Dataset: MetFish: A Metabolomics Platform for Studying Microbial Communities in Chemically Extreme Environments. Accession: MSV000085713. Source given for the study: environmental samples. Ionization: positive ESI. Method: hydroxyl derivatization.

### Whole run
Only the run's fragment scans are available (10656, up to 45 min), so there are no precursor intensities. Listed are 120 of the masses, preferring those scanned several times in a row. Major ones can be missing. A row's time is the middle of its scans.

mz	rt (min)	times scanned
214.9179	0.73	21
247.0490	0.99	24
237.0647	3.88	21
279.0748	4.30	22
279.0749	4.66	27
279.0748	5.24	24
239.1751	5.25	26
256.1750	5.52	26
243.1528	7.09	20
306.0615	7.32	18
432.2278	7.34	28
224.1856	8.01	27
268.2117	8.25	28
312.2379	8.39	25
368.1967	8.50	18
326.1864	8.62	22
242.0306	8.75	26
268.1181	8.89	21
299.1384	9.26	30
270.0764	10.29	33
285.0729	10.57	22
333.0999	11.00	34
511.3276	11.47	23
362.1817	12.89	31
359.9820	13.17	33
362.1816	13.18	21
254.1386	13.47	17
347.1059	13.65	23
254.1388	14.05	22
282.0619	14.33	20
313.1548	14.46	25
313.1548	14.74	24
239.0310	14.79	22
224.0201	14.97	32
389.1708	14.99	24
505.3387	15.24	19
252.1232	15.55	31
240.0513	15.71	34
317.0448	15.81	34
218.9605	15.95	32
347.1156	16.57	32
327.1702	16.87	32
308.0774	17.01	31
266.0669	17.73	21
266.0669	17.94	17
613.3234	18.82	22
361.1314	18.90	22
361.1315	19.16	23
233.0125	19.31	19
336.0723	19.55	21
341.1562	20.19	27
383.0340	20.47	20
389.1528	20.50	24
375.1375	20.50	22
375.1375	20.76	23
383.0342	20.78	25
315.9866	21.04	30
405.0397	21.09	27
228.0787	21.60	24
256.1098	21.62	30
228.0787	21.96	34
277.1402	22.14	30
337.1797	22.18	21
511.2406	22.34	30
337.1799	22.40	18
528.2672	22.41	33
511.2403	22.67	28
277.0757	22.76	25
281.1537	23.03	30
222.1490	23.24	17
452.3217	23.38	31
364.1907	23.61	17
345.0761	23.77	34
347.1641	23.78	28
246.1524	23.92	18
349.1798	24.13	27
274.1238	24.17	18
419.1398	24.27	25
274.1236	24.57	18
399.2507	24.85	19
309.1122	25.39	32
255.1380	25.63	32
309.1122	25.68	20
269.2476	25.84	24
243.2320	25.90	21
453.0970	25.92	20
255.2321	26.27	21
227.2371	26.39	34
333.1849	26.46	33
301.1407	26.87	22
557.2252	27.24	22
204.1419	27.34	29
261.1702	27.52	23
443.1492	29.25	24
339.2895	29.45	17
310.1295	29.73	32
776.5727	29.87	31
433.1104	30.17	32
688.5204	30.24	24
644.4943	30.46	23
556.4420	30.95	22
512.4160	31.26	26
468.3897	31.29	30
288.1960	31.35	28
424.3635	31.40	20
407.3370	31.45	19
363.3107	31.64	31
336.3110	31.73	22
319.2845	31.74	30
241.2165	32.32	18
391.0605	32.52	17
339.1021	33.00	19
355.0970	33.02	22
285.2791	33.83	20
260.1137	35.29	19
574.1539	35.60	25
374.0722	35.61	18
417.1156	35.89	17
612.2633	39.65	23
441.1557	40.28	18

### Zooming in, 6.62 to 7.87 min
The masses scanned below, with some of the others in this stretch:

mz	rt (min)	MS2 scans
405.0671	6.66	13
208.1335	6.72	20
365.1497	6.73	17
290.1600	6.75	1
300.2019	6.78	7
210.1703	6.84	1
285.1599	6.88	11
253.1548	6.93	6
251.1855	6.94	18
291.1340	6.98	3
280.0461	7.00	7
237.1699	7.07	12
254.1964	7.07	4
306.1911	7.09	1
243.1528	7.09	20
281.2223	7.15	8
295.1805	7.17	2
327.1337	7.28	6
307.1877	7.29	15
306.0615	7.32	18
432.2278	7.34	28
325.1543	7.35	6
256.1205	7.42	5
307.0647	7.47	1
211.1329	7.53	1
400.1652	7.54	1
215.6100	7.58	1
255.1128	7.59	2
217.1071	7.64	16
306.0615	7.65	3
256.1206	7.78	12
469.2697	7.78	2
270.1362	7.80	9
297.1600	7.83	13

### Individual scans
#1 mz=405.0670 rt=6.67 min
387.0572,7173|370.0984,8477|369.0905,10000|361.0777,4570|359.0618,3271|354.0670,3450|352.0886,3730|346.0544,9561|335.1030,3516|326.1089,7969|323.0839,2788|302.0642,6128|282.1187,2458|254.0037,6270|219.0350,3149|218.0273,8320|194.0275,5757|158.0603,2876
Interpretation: C19H18ClN2O4S+; most likely C19H17ClN2O4S as [M+H]+. No structure assigned. Estimated probability 0.91.
Annotated peaks:
158.0603 = C10H8NO+
194.0275 = C9H8NO2S+
218.0273 = C11H8NO2S+
219.0350 = C11H9NO2S+•
302.0642 = C19H12NOS+
326.1089 = C18H18N2O2S+•
335.1030 = C19H15N2O4+
346.0544 = C17H15ClN2O2S+•
352.0886 = C19H16N2O3S+•
361.0777 = C18H18ClN2O2S+ (loss of CO2)
387.0572 = C19H16ClN2O3S+ (loss of H2O)

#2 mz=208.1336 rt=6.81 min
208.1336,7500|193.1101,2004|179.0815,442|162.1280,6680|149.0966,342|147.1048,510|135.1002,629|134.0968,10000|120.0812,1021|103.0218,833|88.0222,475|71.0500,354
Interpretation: Ion formula C12H18NO2+; adduct and structure open. Estimated probability 1.00.
Annotated peaks:
120.0812 = C8H10N+ (loss of C4H8O2)
134.0968 = C9H12N+ (loss of C3H6O2)
162.1280 = C11H16N+ (loss of CH2O2)
193.1101 = C11H15NO2+•
208.1336 = C12H18NO2+ precursor

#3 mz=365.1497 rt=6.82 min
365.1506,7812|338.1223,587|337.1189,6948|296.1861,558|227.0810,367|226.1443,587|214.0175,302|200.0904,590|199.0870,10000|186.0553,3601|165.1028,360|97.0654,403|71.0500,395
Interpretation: C21H21N2O4+; most likely C21H20N2O4 as [M+H]+. No structure assigned. Estimated probability 0.95.
Annotated peaks:
97.0654 = C6H9O+
186.0553 = C11H8NO2+
199.0870 = C12H11N2O+
337.1189 = C19H17N2O4+ (loss of C2H4)
365.1506 = C21H21N2O4+ precursor

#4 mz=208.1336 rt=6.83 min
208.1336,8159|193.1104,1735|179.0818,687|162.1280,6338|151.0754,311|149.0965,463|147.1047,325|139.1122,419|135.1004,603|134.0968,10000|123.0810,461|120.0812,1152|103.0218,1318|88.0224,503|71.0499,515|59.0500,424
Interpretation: Ion formula C12H18NO2+; adduct and structure open. Estimated probability 1.00.
Annotated peaks:
59.0500 = C3H7O+
71.0499 = C4H7O+
120.0812 = C8H10N+ (loss of C4H8O2)
123.0810 = C8H11O+ (loss of C4H7NO)
134.0968 = C9H12N+ (loss of C3H6O2)
139.1122 = C9H15O+ (loss of C3H3NO)
149.0965 = C10H13O+ (loss of C2H5NO)
162.1280 = C11H16N+ (loss of CH2O2)
193.1104 = C11H15NO2+•
208.1336 = C12H18NO2+ precursor

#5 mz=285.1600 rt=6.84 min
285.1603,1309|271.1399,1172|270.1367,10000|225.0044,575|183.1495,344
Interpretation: Level 4: C17H20N2O2 | [M+H]+.
Annotated peaks:
270.1367 = C16H18N2O2+•
285.1603 = C17H21N2O2+ precursor

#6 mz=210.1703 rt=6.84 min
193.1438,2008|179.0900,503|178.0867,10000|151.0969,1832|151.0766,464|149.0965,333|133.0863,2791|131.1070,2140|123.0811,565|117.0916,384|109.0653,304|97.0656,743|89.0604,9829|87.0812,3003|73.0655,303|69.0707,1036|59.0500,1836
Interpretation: C9H24NO4+; most likely C9H20O4 as [M+NH4]+. No structure assigned. A better scan would help confirm this. Estimated probability 0.79.
Annotated peaks:
59.0500 = C3H7O+
69.0707 = C5H9+
87.0812 = C5H11O+
89.0604 = C4H9O2+
97.0656 = C6H9O+
131.1070 = C7H15O2+
133.0863 = C6H13O3+
151.0969 = C6H15O4+ (loss of C3H9N)
193.1438 = C9H21O4+ (loss of NH3)
Ranked candidates for C9H20O4 [M+NH4]+:
1-[2-(2-hydroxypropoxy)propoxy]propan-2-ol, CC(O)COCC(C)OCC(C)O (0.11)
3-[3-(3-hydroxypropoxy)propoxy]propan-1-ol, OCCCOCCCOCCCO (0.10)
2-[2-(2-hydroxypropoxy)propoxy]propan-1-ol, CC(O)COC(C)COC(C)CO (0.06)
none of these (0.73)

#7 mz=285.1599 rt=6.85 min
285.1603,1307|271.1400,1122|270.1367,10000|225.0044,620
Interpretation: Ion C17H21N2O2+; neutral C17H20N2O2, RDBE 9; structure open.
Annotated peaks:
270.1367 = C16H18N2O2+•
285.1603 = C17H21N2O2+ precursor

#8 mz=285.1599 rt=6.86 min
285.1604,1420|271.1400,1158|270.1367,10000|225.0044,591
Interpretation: Level 4: C17H20N2O2 | [M+H]+.
Annotated peaks:
270.1367 = C16H18N2O2+•
285.1604 = C17H21N2O2+ precursor

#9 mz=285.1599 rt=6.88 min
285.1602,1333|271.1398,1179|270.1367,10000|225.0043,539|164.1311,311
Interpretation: Ion C17H21N2O2+; neutral C17H20N2O2, RDBE 9; structure open.
Annotated peaks:
270.1367 = C16H18N2O2+•
285.1602 = C17H21N2O2+ precursor

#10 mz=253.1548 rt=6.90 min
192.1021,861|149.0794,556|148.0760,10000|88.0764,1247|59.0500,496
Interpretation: C13H21N2O3+; most likely C13H20N2O3 as [M+H]+. No structure assigned. Estimated probability 0.99. Likely class: Benzene and substituted derivatives.
Annotated peaks:
59.0500 = C3H7O+
88.0764 = C4H10NO+
148.0760 = C9H10NO+
192.1021 = C11H14NO2+ (loss of C2H7NO)
Ranked candidates for C13H20N2O3 [M+H]+:
4-(dimethylamino)-N,N-bis(2-hydroxyethyl)benzamide, CN(C)c1ccc(C(=O)N(CCO)CCO)cc1 (0.18)
4-(ethylamino)-N,N-bis(2-hydroxyethyl)benzamide, CCNc1ccc(C(=O)N(CCO)CCO)cc1 (0.03)
none of these (0.79)

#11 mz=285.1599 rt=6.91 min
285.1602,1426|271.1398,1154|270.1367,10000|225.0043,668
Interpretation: C17H21N2O2+ fits the precursor's mass; [M+H]+ of C17H20N2O2. Structure not assigned.
Annotated peaks:
270.1367 = C16H18N2O2+•
285.1602 = C17H21N2O2+ precursor

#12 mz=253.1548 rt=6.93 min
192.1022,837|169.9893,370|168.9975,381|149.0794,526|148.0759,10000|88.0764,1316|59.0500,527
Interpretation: C13H21N2O3+; most likely C13H20N2O3 as [M+H]+. No structure assigned. Estimated probability 0.99. Likely class: Benzene and substituted derivatives.
Annotated peaks:
59.0500 = C3H7O+
88.0764 = C4H10NO+
148.0759 = C9H10NO+
192.1022 = C11H14NO2+ (loss of C2H7NO)
Ranked candidates for C13H20N2O3 [M+H]+:
4-(dimethylamino)-N,N-bis(2-hydroxyethyl)benzamide, CN(C)c1ccc(C(=O)N(CCO)CCO)cc1 (0.18)
4-(ethylamino)-N,N-bis(2-hydroxyethyl)benzamide, CCNc1ccc(C(=O)N(CCO)CCO)cc1 (0.03)
none of these (0.79)

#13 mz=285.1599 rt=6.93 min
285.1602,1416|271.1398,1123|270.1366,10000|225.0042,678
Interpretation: Ion C17H21N2O2+; neutral C17H20N2O2, RDBE 9; structure open.
Annotated peaks:
270.1366 = C16H18N2O2+•
285.1602 = C17H21N2O2+ precursor

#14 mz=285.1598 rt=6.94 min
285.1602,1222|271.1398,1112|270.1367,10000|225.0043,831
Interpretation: Formula candidates: C17H21N2O2+, score 0.92. Top candidate: [M+H]+ of C17H20N2O2. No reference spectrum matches.

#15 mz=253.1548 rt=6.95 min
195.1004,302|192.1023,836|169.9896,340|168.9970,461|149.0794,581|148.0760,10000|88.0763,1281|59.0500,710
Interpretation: C13H21N2O3+; most likely C13H20N2O3 as [M+H]+. No structure assigned. Estimated probability 0.99. Likely class: Benzene and substituted derivatives.
Annotated peaks:
59.0500 = C3H7O+
88.0763 = C4H10NO+
148.0760 = C9H10NO+
192.1023 = C11H14NO2+ (loss of C2H7NO)
Ranked candidates for C13H20N2O3 [M+H]+:
4-(dimethylamino)-N,N-bis(2-hydroxyethyl)benzamide, CN(C)c1ccc(C(=O)N(CCO)CCO)cc1 (0.18)
4-(ethylamino)-N,N-bis(2-hydroxyethyl)benzamide, CCNc1ccc(C(=O)N(CCO)CCO)cc1 (0.03)
none of these (0.79)

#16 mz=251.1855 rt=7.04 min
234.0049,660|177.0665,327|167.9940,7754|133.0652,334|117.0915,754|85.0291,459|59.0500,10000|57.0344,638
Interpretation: C12H27O5+; most likely C12H26O5 as [M+H]+. No structure assigned. Estimated probability 0.87. Likely class: Organooxygen compounds.
Annotated peaks:
57.0344 = C3H5O+
59.0500 = C3H7O+
85.0291 = C4H5O2+
117.0915 = C6H13O2+
Ranked candidates for C12H26O5 [M+H]+:
Tetrapropylene glycol, CC(O)COC(C)COC(C)COC(C)CO (0.49)
CC(O)COCC(C)OC(C)COCC(C)O (0.06)
CC(O)COC(C)COCC(C)OCC(C)O (0.04)
none of these (0.41)

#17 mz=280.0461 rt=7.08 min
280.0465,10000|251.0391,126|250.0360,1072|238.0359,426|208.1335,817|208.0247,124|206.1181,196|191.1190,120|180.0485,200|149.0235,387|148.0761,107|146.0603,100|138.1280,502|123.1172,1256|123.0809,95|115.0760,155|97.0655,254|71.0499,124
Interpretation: Losses from the precursor: CH2O to 250.0360, C2H2O to 238.0359. Low-mass fragments fit 71.0499 C4H7O+. No confident formula. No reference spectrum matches.

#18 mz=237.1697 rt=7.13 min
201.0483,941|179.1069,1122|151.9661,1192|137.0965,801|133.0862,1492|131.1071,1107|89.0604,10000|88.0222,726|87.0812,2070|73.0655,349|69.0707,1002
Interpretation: Tentatively 2-[2-[2-(2-propoxyethoxy)ethoxy]ethoxy]ethanol, CCCOCCOCCOCCOCCO (C11H24O5, [M+H]+). Estimated probability 0.68. Likely class: Organooxygen compounds.
Annotated peaks:
69.0707 = C5H9+
87.0812 = C5H11O+
89.0604 = C4H9O2+
131.1071 = C7H15O2+
133.0862 = C6H13O3+
137.0965 = C9H13O+
Ranked candidates for C11H24O5 [M+H]+:
2-[2-[2-(2-propoxyethoxy)ethoxy]ethoxy]ethanol, CCCOCCOCCOCCOCCO (0.68)
none of these (0.32)

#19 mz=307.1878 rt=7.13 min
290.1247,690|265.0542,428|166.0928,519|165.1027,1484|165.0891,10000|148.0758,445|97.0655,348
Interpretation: Best ion formula, uncertain: C16H28NaO4+. Estimated probability 0.53.
Annotated peaks:
165.0891 = C8H14NaO2+

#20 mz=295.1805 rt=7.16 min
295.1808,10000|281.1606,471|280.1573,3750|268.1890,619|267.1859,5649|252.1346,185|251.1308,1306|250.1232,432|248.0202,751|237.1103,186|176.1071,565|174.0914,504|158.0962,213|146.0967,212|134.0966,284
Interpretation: C19H23N2O+; most likely C19H22N2O as [M+H]+. No structure assigned.

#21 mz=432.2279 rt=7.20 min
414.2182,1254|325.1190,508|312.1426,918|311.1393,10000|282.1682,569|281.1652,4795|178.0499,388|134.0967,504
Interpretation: Best ion formula, uncertain: C26H30N3O3+.

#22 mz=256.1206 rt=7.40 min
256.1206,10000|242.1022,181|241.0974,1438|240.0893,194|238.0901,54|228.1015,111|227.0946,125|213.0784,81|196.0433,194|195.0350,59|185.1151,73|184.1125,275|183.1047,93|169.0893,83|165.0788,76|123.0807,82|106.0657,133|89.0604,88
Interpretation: Probably not a sample metabolite as such: calcium adduct ion, CaC9H23NO3Na+. Estimated probability 0.59.

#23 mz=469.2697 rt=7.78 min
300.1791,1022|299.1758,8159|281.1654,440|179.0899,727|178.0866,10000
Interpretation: Best ion formula, uncertain: C27H37N2O5+. Estimated probability 0.74.
Annotated peaks:
178.0866 = C10H12NO2+
281.1654 = C18H21N2O+
299.1758 = C18H23N2O2+

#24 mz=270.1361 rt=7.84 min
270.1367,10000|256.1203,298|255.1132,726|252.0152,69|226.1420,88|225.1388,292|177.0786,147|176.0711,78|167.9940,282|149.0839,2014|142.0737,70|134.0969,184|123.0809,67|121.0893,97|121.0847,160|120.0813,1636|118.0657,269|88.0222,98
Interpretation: Low-mass fragments fit 134.0969 C9H12N+, 120.0813 C8H10N+, 118.0657 C8H8N+. No confident formula. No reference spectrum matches.

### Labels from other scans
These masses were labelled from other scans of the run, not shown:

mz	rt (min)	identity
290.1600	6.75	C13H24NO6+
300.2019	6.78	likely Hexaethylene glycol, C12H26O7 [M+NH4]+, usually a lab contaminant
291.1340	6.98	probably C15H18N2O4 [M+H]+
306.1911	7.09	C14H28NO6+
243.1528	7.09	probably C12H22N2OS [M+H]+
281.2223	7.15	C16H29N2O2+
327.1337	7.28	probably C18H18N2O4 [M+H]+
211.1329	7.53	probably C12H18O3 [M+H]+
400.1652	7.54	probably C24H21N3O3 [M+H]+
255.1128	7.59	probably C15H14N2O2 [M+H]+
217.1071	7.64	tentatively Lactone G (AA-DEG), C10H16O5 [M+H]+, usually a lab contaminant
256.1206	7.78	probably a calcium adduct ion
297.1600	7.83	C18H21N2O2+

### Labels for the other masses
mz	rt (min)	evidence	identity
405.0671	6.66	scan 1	probably C19H17ClN2O4S [M+H]+
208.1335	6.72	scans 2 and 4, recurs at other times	C12H18NO2+ (perhaps background, or a peak's tail)
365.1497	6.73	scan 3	probably C21H20N2O4 [M+H]+
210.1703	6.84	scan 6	probably C9H20O4 [M+NH4]+
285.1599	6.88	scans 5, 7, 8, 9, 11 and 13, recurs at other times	probably C17H20N2O2 [M+H]+ (perhaps background, or a peak's tail)
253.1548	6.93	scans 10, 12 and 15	probably C13H20N2O3 [M+H]+
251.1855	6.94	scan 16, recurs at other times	probably C12H26O5 [M+H]+ (perhaps background, or a peak's tail)
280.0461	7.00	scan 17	no label
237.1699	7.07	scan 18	tentatively 2-[2-[2-(2-propoxyethoxy)ethoxy]ethoxy]ethanol, C11H24O5 [M+H]+, usually a lab contaminant
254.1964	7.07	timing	probably [M+NH4]+ of the molecule that gives 237.1699 (C11H24O5), usually a lab contaminant
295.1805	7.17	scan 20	probably C19H22N2O [M+H]+
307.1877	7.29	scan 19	tentatively C16H28NaO4+
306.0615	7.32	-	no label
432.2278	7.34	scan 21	tentatively C26H30N3O3+
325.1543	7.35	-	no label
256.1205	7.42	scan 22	probably a calcium adduct ion
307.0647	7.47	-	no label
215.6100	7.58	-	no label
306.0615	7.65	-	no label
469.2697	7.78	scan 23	tentatively C27H37N2O5+
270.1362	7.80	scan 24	no label

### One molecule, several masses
- At 7.07 min, 2 masses probably come from one molecule, tentatively 2-[2-[2-(2-propoxyethoxy)ethoxy]ethoxy]ethanol (C11H24O5), usually a lab contaminant: 237.1699 [M+H]+ and 254.1964 [M+NH4]+.